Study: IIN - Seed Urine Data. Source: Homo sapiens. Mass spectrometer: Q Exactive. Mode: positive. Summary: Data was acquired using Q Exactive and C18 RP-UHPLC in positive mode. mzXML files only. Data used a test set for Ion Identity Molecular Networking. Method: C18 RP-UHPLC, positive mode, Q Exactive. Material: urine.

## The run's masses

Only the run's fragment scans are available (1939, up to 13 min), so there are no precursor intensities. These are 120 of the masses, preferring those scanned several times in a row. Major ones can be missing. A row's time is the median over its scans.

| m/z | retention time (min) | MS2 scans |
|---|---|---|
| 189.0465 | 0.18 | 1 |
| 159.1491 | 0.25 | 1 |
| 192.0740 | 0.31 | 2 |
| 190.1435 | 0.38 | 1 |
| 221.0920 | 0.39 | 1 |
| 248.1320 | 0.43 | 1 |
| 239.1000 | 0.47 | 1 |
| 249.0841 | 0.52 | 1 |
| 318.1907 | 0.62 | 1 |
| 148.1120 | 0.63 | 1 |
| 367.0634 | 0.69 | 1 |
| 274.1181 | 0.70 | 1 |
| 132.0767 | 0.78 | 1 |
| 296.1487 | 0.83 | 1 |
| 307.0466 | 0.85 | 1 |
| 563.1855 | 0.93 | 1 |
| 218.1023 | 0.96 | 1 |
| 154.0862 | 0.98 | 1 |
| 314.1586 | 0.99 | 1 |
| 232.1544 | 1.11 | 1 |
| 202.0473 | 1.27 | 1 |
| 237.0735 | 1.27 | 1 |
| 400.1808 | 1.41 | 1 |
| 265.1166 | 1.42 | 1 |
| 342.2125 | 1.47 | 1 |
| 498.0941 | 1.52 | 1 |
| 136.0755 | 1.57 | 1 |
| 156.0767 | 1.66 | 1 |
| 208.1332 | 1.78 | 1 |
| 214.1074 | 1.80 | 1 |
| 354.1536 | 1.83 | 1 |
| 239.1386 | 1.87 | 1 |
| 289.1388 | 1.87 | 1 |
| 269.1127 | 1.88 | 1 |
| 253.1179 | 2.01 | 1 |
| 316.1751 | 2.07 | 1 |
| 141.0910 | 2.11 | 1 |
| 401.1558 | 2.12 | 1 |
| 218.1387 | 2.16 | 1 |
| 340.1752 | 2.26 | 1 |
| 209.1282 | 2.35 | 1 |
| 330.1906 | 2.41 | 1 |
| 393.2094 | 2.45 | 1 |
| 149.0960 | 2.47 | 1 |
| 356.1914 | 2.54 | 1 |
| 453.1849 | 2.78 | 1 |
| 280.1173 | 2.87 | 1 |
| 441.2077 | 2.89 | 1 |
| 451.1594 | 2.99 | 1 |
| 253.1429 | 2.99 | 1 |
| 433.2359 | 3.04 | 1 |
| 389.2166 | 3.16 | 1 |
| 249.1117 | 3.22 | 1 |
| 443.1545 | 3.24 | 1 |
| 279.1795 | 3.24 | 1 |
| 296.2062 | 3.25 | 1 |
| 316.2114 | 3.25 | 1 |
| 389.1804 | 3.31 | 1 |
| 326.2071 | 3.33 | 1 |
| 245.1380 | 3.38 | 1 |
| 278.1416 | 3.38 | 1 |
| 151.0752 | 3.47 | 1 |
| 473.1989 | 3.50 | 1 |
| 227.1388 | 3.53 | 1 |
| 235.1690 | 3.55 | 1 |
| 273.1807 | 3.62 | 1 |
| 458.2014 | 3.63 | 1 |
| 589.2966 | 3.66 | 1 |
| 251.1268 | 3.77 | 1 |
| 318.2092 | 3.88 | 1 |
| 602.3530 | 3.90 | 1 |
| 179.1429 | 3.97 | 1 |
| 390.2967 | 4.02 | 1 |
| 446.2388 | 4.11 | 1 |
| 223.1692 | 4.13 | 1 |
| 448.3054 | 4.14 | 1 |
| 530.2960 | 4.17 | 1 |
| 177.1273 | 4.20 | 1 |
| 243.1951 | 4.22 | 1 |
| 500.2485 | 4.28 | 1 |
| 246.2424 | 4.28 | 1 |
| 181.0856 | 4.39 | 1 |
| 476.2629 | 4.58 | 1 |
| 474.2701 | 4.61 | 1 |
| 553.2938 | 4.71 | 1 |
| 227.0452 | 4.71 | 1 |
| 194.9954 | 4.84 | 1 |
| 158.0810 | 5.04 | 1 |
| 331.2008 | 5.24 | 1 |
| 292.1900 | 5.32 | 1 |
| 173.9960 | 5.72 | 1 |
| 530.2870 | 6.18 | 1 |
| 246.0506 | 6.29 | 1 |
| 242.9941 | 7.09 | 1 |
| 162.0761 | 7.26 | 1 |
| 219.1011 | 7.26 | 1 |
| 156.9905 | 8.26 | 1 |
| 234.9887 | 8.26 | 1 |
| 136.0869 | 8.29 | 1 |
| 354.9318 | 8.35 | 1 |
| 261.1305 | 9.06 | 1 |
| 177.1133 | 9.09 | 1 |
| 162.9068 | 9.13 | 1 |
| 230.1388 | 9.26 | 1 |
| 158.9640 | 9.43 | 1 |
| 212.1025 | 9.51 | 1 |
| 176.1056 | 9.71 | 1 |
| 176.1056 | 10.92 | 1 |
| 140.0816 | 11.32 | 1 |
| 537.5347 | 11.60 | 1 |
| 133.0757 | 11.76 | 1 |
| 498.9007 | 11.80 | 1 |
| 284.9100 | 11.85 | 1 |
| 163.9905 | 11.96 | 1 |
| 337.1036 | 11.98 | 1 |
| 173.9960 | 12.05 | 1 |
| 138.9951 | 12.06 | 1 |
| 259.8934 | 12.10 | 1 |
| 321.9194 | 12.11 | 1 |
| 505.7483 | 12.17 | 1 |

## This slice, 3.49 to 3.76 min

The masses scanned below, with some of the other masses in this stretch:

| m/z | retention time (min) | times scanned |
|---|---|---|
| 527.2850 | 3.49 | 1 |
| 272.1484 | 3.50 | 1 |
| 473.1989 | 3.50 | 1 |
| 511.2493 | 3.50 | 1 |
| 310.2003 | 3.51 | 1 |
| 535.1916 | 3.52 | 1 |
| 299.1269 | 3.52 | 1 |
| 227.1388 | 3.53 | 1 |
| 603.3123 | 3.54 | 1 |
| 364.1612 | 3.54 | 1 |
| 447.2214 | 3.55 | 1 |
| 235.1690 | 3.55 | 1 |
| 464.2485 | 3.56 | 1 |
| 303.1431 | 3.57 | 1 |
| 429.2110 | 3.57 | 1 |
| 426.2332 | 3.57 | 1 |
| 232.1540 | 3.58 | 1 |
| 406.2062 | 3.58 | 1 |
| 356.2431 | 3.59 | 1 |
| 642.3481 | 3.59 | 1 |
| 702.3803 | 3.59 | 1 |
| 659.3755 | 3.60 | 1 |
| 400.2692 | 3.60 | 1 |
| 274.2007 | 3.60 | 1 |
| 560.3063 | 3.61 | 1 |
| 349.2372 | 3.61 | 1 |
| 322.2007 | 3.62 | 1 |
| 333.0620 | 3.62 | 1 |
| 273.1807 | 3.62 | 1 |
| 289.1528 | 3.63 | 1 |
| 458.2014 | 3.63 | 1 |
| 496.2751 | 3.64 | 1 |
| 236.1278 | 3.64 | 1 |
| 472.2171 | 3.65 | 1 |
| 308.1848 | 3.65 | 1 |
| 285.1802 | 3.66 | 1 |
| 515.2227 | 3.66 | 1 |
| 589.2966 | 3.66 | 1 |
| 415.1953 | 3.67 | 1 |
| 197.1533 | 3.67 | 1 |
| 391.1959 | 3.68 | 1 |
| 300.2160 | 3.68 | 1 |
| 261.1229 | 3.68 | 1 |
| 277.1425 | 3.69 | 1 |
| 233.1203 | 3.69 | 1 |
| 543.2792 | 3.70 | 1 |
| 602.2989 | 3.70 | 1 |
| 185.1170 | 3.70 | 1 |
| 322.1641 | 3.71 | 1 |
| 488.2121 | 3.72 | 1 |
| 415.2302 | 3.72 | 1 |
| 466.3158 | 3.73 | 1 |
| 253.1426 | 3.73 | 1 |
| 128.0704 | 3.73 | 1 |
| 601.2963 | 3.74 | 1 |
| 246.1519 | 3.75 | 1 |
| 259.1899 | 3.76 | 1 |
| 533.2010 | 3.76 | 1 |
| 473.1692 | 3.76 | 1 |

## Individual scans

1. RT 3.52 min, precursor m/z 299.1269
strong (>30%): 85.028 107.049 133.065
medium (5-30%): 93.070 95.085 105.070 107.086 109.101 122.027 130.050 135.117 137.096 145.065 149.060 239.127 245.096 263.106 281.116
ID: Composition C18H19O4+; not identified further. Estimated probability 1.00.
Peak formulas, by exact mass: 85.028 = C4H5O2+; 93.070 = C7H9+; 95.085 = C7H11+; 105.070 = C8H9+; 107.049 = C7H7O+; 107.086 = C8H11+; 109.101 = C8H13+; 133.065 = C9H9O+; 135.117 = C10H15+; 137.096 = C9H13O+; 145.065 = C10H9O+; 149.060 = C9H9O2+; 245.096 = C18H13O+; 263.106 = C18H15O2+; 281.116 = C18H17O3+

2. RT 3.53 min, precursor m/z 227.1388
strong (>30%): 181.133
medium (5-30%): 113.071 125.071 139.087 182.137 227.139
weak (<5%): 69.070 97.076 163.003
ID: Likely formula C11H18N2O3 ([M+H]+, ion C11H19N2O3+). Estimated probability 0.91.
Peak formulas, by exact mass: 113.071 = C5H9N2O+; 125.071 = C6H9N2O+; 139.087 = C7H11N2O+; 181.133 = C10H17N2O+; 227.139 = C11H19N2O3+ (precursor)

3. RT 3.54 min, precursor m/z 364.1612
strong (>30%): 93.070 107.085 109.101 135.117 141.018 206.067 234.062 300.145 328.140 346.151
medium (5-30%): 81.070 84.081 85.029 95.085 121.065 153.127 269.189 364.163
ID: Mass differences fit H2O to 346.151, 2 H2O to 328.140, CH2O2 + H2O to 300.145. Fragments with one fitting formula: 153.127 C10H17O+, 135.117 C10H15+, 121.065 C8H9O+, 109.101 C8H13+, 107.085 C8H11+, 95.085 C7H11+, 93.070 C7H9+, 85.029 C4H5O2+, 84.081 C5H10N+, 81.070 C6H9+.

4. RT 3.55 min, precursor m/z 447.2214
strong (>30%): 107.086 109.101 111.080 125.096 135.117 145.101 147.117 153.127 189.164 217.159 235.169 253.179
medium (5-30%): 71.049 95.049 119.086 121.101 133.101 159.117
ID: Composition C21H35O10+; not identified further. Estimated probability 0.98.
Peak formulas, by exact mass: 71.049 = C4H7O+; 95.049 = C6H7O+; 107.086 = C8H11+; 109.101 = C8H13+; 111.080 = C7H11O+; 119.086 = C9H11+; 121.101 = C9H13+; 125.096 = C8H13O+; 133.101 = C10H13+; 135.117 = C10H15+; 145.101 = C11H13+; 147.117 = C11H15+; 153.127 = C10H17O+; 159.117 = C12H15+; 189.164 = C14H21+; 217.159 = C15H21O+; 235.169 = C15H23O2+; 253.179 = C15H25O3+

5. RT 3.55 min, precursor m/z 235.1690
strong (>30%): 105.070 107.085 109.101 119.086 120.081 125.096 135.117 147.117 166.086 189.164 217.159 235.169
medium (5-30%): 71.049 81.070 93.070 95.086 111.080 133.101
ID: Mass differences fit H2O to 217.159, CH2O2 to 189.164. Fragments with one fitting formula: 147.117 C11H15+, 135.117 C10H15+, 133.101 C10H13+, 125.096 C8H13O+, 119.086 C9H11+, 111.080 C7H11O+, 109.101 C8H13+, 107.085 C8H11+, 105.070 C8H9+, 95.086 C7H11+, 93.070 C7H9+, 81.070 C6H9+, 71.049 C4H7O+.

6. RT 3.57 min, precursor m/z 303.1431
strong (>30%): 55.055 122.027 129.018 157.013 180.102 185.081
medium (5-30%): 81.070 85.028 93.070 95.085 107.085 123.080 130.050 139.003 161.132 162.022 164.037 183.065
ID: Likely formula C14H22O7 ([M+H]+, ion C14H23O7+). Estimated probability 0.81. Class: Carboxylic acids and derivatives.
Peak formulas, by exact mass: 55.055 = C4H7+; 81.070 = C6H9+; 85.028 = C4H5O2+; 93.070 = C7H9+; 95.085 = C7H11+; 107.085 = C8H11+; 123.080 = C8H11O+; 129.018 = C5H5O4+; 157.013 = C6H5O5+; 161.132 = C12H17+; 183.065 = C9H11O4+; 185.081 = C9H13O4+

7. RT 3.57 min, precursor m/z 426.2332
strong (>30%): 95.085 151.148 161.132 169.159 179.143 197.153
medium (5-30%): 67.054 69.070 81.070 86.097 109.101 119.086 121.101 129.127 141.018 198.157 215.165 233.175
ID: Likely formula C18H32O10 ([M+NH4]+, ion C18H36NO10+). Estimated probability 0.98. Class: Fatty Acyls.
Peak formulas, by exact mass: 67.054 = C5H7+; 69.070 = C5H9+; 81.070 = C6H9+; 95.085 = C7H11+; 109.101 = C8H13+; 119.086 = C9H11+; 121.101 = C9H13+; 129.127 = C8H17O+; 141.018 = C6H5O4+; 151.148 = C11H19+; 161.132 = C12H17+; 169.159 = C11H21O+; 179.143 = C12H19O+; 197.153 = C12H21O2+; 215.165 = C12H23O3+; 233.175 = C12H25O4+

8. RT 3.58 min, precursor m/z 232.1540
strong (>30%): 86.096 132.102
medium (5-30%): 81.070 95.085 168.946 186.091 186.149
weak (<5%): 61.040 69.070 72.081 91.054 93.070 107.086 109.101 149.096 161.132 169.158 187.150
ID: Composition C11H22NO4+; not identified further. Estimated probability 1.00. Class: Carboxylic acids and derivatives.
Peak formulas, by exact mass: 81.070 = C6H9+; 86.096 = C5H12N+; 95.085 = C7H11+; 107.086 = C8H11+; 109.101 = C8H13+; 132.102 = C6H14NO2+; 149.096 = C10H13O+; 186.149 = C10H20NO2+

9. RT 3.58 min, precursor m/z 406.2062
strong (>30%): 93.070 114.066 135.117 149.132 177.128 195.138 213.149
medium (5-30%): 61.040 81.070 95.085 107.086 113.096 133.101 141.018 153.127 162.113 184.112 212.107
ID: Composition C18H32NO9+; not identified further. Estimated probability 0.98.
Peak formulas, by exact mass: 81.070 = C6H9+; 93.070 = C7H9+; 95.085 = C7H11+; 107.086 = C8H11+; 113.096 = C7H13O+; 133.101 = C10H13+; 135.117 = C10H15+; 141.018 = C6H5O4+; 149.132 = C11H17+; 153.127 = C10H17O+; 162.113 = C7H16NO3+; 177.128 = C12H17O+; 184.112 = C13H14N+; 195.138 = C12H19O2+; 212.107 = C14H14NO+; 213.149 = C12H21O3+

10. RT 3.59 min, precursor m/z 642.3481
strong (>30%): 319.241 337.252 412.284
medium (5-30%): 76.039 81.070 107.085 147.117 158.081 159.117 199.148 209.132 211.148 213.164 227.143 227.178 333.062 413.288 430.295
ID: [M+H]+ of C32H51NO12; a weak lead is CC(CCC(=O)NCC(=O)O)C1CCC2C3C(O)CC4CC(OC5OC(C(=O)O)C(O)C(O)C5O)CCC4(C)C3CC(O)C12C or something close to it. Estimated probability 0.52. Class: Steroids and steroid derivatives.
Ranked candidates for C32H51NO12 [M+H]+: CC(CCC(=O)NCC(=O)O)C1CCC2C3C(O)CC4CC(OC5OC(C(=O)O)C(O)C(O)C5O)CCC4(C)C3CC(O)C12C (0.19); CC(CCC(=O)NCC(=O)O)C1CCC2C3CCC4CC(OC5OC(C(=O)O)C(O)C(O)C5O)CC(O)C4(C)C3CC(O)C12C (0.04); CC(CCC(=O)NCC(=O)O)C1CCC2C3C(O)CC4CC(O)CCC4(C)C3CC(OC3OC(C(=O)O)C(O)C(O)C3O)C12C (in silico) (0.03); not listed (0.74)
Peak formulas, by exact mass: 76.039 = C2H6NO2+; 81.070 = C6H9+; 107.085 = C8H11+; 147.117 = C11H15+; 158.081 = C7H12NO3+; 159.117 = C12H15+; 199.148 = C15H19+; 209.132 = C16H17+; 211.148 = C16H19+; 213.164 = C16H21+; 227.143 = C16H19O+; 319.241 = C24H31+; 333.062 = C19H11NO5+•; 337.252 = C24H33O+; 412.284 = C26H38NO3+; 430.295 = C26H40NO4+

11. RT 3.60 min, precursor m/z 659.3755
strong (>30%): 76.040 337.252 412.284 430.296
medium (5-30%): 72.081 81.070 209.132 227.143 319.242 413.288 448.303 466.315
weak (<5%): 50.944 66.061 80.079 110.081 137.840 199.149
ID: Elutes with scan 10, and together they fit one molecule, C32H51NO12, as [M+H]+ there and [M+NH4]+ here. That would make the ion C32H55N2O12+.
Peak formulas, by exact mass: 72.081 = C4H10N+; 76.040 = C2H6NO2+; 81.070 = C6H9+; 199.149 = C15H19+; 209.132 = C16H17+; 227.143 = C16H19O+; 319.242 = C24H31+; 337.252 = C24H33O+; 430.296 = C26H40NO4+; 466.315 = C26H44NO6+

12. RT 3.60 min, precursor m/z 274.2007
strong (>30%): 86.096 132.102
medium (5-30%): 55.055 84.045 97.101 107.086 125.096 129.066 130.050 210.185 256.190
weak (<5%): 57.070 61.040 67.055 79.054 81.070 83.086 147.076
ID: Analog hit: 3-hydroxylauroyl leucine | CCCCCCCCCC(O)CC(=O)NC(CC(C)C)C(=O)O | [M+H]+ | delta -56.0626 | -C4H8. Likely C14H27NO4, observed as [M+H]+. Suggests C4H8 fewer (shorter chain). The formula is firmer than the structure.
Peak formulas, by exact mass: 55.055 = C4H7+; 57.070 = C4H9+; 67.055 = C5H7+; 81.070 = C6H9+; 83.086 = C6H11+; 86.096 = C5H12N+; 97.101 = C7H13+; 107.086 = C8H11+; 125.096 = C8H13O+; 132.102 = C6H14NO2+; 210.185 = C13H24NO+; 256.190 = C14H26NO3+

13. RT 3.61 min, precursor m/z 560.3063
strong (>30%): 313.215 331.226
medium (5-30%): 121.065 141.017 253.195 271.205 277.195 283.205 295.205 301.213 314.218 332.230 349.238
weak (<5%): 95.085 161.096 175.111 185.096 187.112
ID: Likely formula C27H42O11 ([M+NH4]+, ion C27H46NO11+). Estimated probability 0.91. Class: Steroids and steroid derivatives.
Ranked candidates for C27H42O11 [M+NH4]+: CC12CCC(OC3OC(C(=O)O)C(O)C(O)C3O)CC1CCC1C2C(O)CC2(C)C1CCC2(O)C(=O)CO (0.12); Cortolone-3-glucuronide, CC12CC(OC3OC(C(=O)O)C(O)C(O)C3O)CCC1CCC1C2C(=O)CC2(C)C1CCC2(O)C(O)CO (0.09); not listed (0.79)
Peak formulas, by exact mass: 121.065 = C8H9O+; 141.017 = C6H5O4+; 253.195 = C19H25+; 271.205 = C19H27O+; 277.195 = C21H25+; 283.205 = C20H27O+; 295.205 = C21H27O+; 331.226 = C21H31O3+; 349.238 = C21H33O4+

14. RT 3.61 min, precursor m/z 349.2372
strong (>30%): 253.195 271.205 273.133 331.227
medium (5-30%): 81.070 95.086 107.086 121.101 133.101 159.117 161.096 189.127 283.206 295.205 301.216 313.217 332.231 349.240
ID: Composition C21H33O4+; not identified further. Estimated probability 1.00. Class: Steroids and steroid derivatives.
Peak formulas, by exact mass: 81.070 = C6H9+; 95.086 = C7H11+; 107.086 = C8H11+; 121.101 = C9H13+; 133.101 = C10H13+; 159.117 = C12H15+; 161.096 = C11H13O+; 189.127 = C13H17O+; 253.195 = C19H25+; 271.205 = C19H27O+; 283.206 = C20H27O+; 295.205 = C21H27O+; 301.216 = C20H29O2+; 313.217 = C21H29O2+; 331.227 = C21H31O3+; 349.240 = C21H33O4+ (precursor)

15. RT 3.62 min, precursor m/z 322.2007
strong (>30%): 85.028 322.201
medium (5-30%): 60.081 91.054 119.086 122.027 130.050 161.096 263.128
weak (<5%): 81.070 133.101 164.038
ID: Composition C18H28NO4+; not identified further. Estimated probability 1.00. Class: Fatty Acyls.
Peak formulas, by exact mass: 60.081 = C3H10N+; 81.070 = C6H9+; 85.028 = C4H5O2+; 91.054 = C7H7+; 119.086 = C9H11+; 130.050 = C5H8NO3+; 161.096 = C11H13O+; 263.128 = C15H19O4+; 322.201 = C18H28NO4+ (precursor)

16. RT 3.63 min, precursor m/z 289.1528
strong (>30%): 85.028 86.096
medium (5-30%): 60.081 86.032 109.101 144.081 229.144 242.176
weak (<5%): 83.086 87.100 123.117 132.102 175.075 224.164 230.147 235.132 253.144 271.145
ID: Fragments with one fitting formula: 144.081 C10H10N+, 109.101 C8H13+, 86.096 C5H12N+, 85.028 C4H5O2+, 60.081 C3H10N+.

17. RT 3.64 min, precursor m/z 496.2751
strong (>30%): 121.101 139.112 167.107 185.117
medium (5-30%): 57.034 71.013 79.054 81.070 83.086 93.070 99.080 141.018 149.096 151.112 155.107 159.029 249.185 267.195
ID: Likely formula C22H38O11 ([M+NH4]+, ion C22H42NO11+). Estimated probability 0.98.
Peak formulas, by exact mass: 57.034 = C3H5O+; 71.013 = C3H3O2+; 79.054 = C6H7+; 81.070 = C6H9+; 83.086 = C6H11+; 93.070 = C7H9+; 99.080 = C6H11O+; 121.101 = C9H13+; 139.112 = C9H15O+; 141.018 = C6H5O4+; 149.096 = C10H13O+; 151.112 = C10H15O+; 155.107 = C9H15O2+; 159.029 = C6H7O5+; 167.107 = C10H15O2+; 185.117 = C10H17O3+; 249.185 = C16H25O2+; 267.195 = C16H27O3+

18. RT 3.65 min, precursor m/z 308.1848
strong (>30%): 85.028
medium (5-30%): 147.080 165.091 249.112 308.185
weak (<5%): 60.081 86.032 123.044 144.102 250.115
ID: Composition C17H26NO4+; not identified further. Estimated probability 1.00.
Peak formulas, by exact mass: 60.081 = C3H10N+; 85.028 = C4H5O2+; 123.044 = C7H7O2+; 147.080 = C10H11O+; 165.091 = C10H13O2+; 249.112 = C14H17O4+; 308.185 = C17H26NO4+ (precursor)

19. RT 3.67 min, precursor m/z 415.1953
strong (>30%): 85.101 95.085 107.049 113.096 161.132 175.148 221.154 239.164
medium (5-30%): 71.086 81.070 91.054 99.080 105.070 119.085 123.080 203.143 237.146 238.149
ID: Composition C20H31O9+; not identified further. Estimated probability 1.00.
Peak formulas, by exact mass: 71.086 = C5H11+; 81.070 = C6H9+; 85.101 = C6H13+; 91.054 = C7H7+; 95.085 = C7H11+; 99.080 = C6H11O+; 105.070 = C8H9+; 107.049 = C7H7O+; 113.096 = C7H13O+; 119.085 = C9H11+; 123.080 = C8H11O+; 161.132 = C12H17+; 175.148 = C13H19+; 203.143 = C14H19O+; 221.154 = C14H21O2+; 239.164 = C14H23O3+

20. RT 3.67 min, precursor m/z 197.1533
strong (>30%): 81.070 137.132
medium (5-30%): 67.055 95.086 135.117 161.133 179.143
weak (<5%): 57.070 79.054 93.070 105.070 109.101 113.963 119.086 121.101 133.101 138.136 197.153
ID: Composition C12H21O2+; not identified further. Estimated probability 1.00.
Peak formulas, by exact mass: 67.055 = C5H7+; 81.070 = C6H9+; 95.086 = C7H11+; 119.086 = C9H11+; 135.117 = C10H15+; 137.132 = C10H17+; 161.133 = C12H17+; 179.143 = C12H19O+; 197.153 = C12H21O2+ (precursor)

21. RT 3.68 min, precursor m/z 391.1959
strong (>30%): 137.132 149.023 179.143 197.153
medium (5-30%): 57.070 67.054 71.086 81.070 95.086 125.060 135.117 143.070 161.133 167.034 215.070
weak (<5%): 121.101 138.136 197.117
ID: Likely formula C18H30O9 ([M+H]+, ion C18H31O9+). Estimated probability 0.97.
Peak formulas, by exact mass: 57.070 = C4H9+; 67.054 = C5H7+; 71.086 = C5H11+; 81.070 = C6H9+; 95.086 = C7H11+; 121.101 = C9H13+; 125.060 = C7H9O2+; 135.117 = C10H15+; 137.132 = C10H17+; 143.070 = C7H11O3+; 149.023 = C8H5O3+; 161.133 = C12H17+; 167.034 = C8H7O4+; 179.143 = C12H19O+; 197.153 = C12H21O2+; 215.070 = C13H11O3+

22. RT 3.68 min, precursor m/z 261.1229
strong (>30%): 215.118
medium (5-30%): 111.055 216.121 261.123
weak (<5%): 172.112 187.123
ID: Likely formula C14H16N2O3 ([M+H]+, ion C14H17N2O3+). Estimated probability 0.82.
Ranked candidates for C14H16N2O3 [M+H]+: O=C(NC(Cc1ccccc1)C(=O)O)C1=NCCC1 (in silico) (0.07); C#CCNCC(=O)NC(Cc1ccccc1)C(=O)O (0.07); not listed (0.86)
Peak formulas, by exact mass: 111.055 = C5H7N2O+; 215.118 = C13H15N2O+; 261.123 = C14H17N2O3+ (precursor)

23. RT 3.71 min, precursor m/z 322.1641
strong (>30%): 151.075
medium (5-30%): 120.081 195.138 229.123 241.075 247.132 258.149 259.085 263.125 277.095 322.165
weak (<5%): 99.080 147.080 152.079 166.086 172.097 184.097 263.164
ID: Likely formula C17H23NO5 ([M+H]+, ion C17H24NO5+). Estimated probability 0.95. Class: Carboxylic acids and derivatives.
Ranked candidates for C17H23NO5 [M+H]+: Cc1c(O)cc2c(c1C)OC(C)(CCC(=O)NCC(=O)O)CC2 (in silico) (0.18); not listed (0.82)
Peak formulas, by exact mass: 99.080 = C6H11O+; 120.081 = C8H10N+; 147.080 = C10H11O+; 151.075 = C9H11O2+; 166.086 = C9H12NO2+; 172.097 = C8H14NO3+; 195.138 = C12H19O2+; 229.123 = C15H17O2+; 247.132 = C15H19O3+; 258.149 = C16H20NO2+; 263.164 = C16H23O3+; 322.165 = C17H24NO5+ (precursor)

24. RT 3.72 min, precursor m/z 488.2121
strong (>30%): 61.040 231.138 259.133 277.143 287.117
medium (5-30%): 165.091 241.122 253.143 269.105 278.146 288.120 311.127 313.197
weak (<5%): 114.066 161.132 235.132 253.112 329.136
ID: Likely formula C22H30O11 ([M+NH4]+, ion C22H34NO11+). Estimated probability 0.89.
Peak formulas, by exact mass: 161.132 = C12H17+; 165.091 = C10H13O2+; 231.138 = C15H19O2+; 241.122 = C16H17O2+; 253.143 = C14H21O4+; 259.133 = C16H19O3+; 277.143 = C16H21O4+; 311.127 = C19H19O4+

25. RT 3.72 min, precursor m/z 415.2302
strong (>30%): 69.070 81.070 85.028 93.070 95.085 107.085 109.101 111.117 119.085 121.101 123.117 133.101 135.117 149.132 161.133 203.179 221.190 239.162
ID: Composition C21H35O8+; not identified further. Estimated probability 0.99.
Peak formulas, by exact mass: 69.070 = C5H9+; 81.070 = C6H9+; 85.028 = C4H5O2+; 93.070 = C7H9+; 95.085 = C7H11+; 107.085 = C8H11+; 109.101 = C8H13+; 111.117 = C8H15+; 119.085 = C9H11+; 121.101 = C9H13+; 123.117 = C9H15+; 133.101 = C10H13+; 135.117 = C10H15+; 149.132 = C11H17+; 161.133 = C12H17+; 203.179 = C15H23+; 221.190 = C15H25O+

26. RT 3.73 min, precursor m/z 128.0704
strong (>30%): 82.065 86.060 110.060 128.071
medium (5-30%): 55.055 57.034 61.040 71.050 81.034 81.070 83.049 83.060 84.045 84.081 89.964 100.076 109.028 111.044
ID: Composition C6H10NO2+; not identified further. Estimated probability 1.00.
Peak formulas, by exact mass: 55.055 = C4H7+; 57.034 = C3H5O+; 71.050 = C4H7O+; 81.034 = C5H5O+; 82.065 = C5H8N+; 83.049 = C5H7O+; 84.045 = C4H6NO+; 84.081 = C5H10N+; 86.060 = C4H8NO+; 100.076 = C5H10NO+; 110.060 = C6H8NO+; 111.044 = C6H7O2+; 128.071 = C6H10NO2+ (precursor)

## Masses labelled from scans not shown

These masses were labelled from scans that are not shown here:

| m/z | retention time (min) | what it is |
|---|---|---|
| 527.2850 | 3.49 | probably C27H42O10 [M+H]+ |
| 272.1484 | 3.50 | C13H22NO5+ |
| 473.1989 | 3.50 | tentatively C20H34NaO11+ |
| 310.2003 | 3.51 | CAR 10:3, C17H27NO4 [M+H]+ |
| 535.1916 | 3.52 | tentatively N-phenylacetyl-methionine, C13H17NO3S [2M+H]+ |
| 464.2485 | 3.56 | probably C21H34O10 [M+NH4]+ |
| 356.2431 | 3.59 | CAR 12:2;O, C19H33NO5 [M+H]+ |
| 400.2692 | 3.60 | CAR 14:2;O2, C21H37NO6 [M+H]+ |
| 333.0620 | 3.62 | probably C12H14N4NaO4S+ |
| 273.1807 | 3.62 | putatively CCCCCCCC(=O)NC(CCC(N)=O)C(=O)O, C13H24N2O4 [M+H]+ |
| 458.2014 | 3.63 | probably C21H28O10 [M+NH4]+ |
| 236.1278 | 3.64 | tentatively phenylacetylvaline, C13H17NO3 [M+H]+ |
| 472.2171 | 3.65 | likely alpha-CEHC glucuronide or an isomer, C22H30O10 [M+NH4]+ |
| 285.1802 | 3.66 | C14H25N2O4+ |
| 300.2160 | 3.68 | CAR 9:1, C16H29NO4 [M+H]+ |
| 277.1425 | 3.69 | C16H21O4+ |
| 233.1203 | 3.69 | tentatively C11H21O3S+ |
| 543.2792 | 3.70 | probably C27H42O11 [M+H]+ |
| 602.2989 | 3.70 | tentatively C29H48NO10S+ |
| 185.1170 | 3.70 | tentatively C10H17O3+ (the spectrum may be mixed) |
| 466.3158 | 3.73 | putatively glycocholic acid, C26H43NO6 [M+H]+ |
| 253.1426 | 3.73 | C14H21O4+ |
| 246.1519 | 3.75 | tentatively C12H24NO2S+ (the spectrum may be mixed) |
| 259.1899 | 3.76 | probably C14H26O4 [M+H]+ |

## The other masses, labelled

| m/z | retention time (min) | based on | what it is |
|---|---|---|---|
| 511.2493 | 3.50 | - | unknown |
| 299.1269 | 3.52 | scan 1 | C18H19O4+ |
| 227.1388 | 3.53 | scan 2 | probably C11H18N2O3 [M+H]+ |
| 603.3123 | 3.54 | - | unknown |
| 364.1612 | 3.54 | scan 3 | unknown |
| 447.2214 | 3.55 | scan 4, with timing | probably [M+H]+ of the molecule that gives 464.2485 (C21H34O10) |
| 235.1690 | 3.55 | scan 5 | unknown |
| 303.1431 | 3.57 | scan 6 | probably C14H22O7 [M+H]+ |
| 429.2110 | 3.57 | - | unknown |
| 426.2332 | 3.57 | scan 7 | probably C18H32O10 [M+NH4]+ |
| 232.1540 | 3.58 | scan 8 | C11H22NO4+ |
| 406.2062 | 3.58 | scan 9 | C18H32NO9+ |
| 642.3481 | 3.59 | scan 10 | tentatively CC(CCC(=O)NCC(=O)O)C1CCC2C3C(O)CC4CC(OC5OC(C(=O)O)C(O)C(O)C5O)CCC4(C)C3CC(O)C12C or an isomer, C32H51NO12 [M+H]+ |
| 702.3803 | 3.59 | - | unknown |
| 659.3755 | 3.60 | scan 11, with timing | probably [M+NH4]+ of the molecule that gives 642.3481 (C32H51NO12) |
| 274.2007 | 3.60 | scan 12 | probably C14H27NO4 [M+H]+ |
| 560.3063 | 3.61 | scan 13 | probably C27H42O11 [M+NH4]+ |
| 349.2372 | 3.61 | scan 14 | C21H33O4+ |
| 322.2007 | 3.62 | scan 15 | C18H28NO4+ |
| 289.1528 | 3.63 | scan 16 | unknown |
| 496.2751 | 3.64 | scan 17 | probably C22H38O11 [M+NH4]+ |
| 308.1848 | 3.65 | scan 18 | C17H26NO4+ |
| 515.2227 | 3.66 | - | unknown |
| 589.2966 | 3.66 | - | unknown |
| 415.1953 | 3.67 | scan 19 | C20H31O9+ |
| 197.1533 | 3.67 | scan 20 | C12H21O2+ |
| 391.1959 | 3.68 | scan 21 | probably C18H30O9 [M+H]+ |
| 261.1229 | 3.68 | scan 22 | probably C14H16N2O3 [M+H]+ |
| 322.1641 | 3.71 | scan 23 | probably C17H23NO5 [M+H]+ |
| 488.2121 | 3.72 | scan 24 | probably C22H30O11 [M+NH4]+ |
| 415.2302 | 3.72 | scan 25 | C21H35O8+ |
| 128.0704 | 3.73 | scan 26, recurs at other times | C6H10NO2+ (perhaps background, or a peak's tail) |
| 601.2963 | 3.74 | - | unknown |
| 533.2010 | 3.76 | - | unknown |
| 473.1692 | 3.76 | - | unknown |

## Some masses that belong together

- At 3.56 min, 2 masses probably come from one molecule, C21H34O10: 464.2485 [M+NH4]+ and 447.2214 [M+H]+.
- At 3.59 min, 2 masses probably come from one molecule, tentatively CC(CCC(=O)NCC(=O)O)C1CCC2C3C(O)CC4CC(OC5OC(C(=O)O)C(O)C(O)C5O)CCC4(C)C3CC(O)C12C or an isomer (C32H51NO12): 642.3481 [M+H]+ and 659.3755 [M+NH4]+.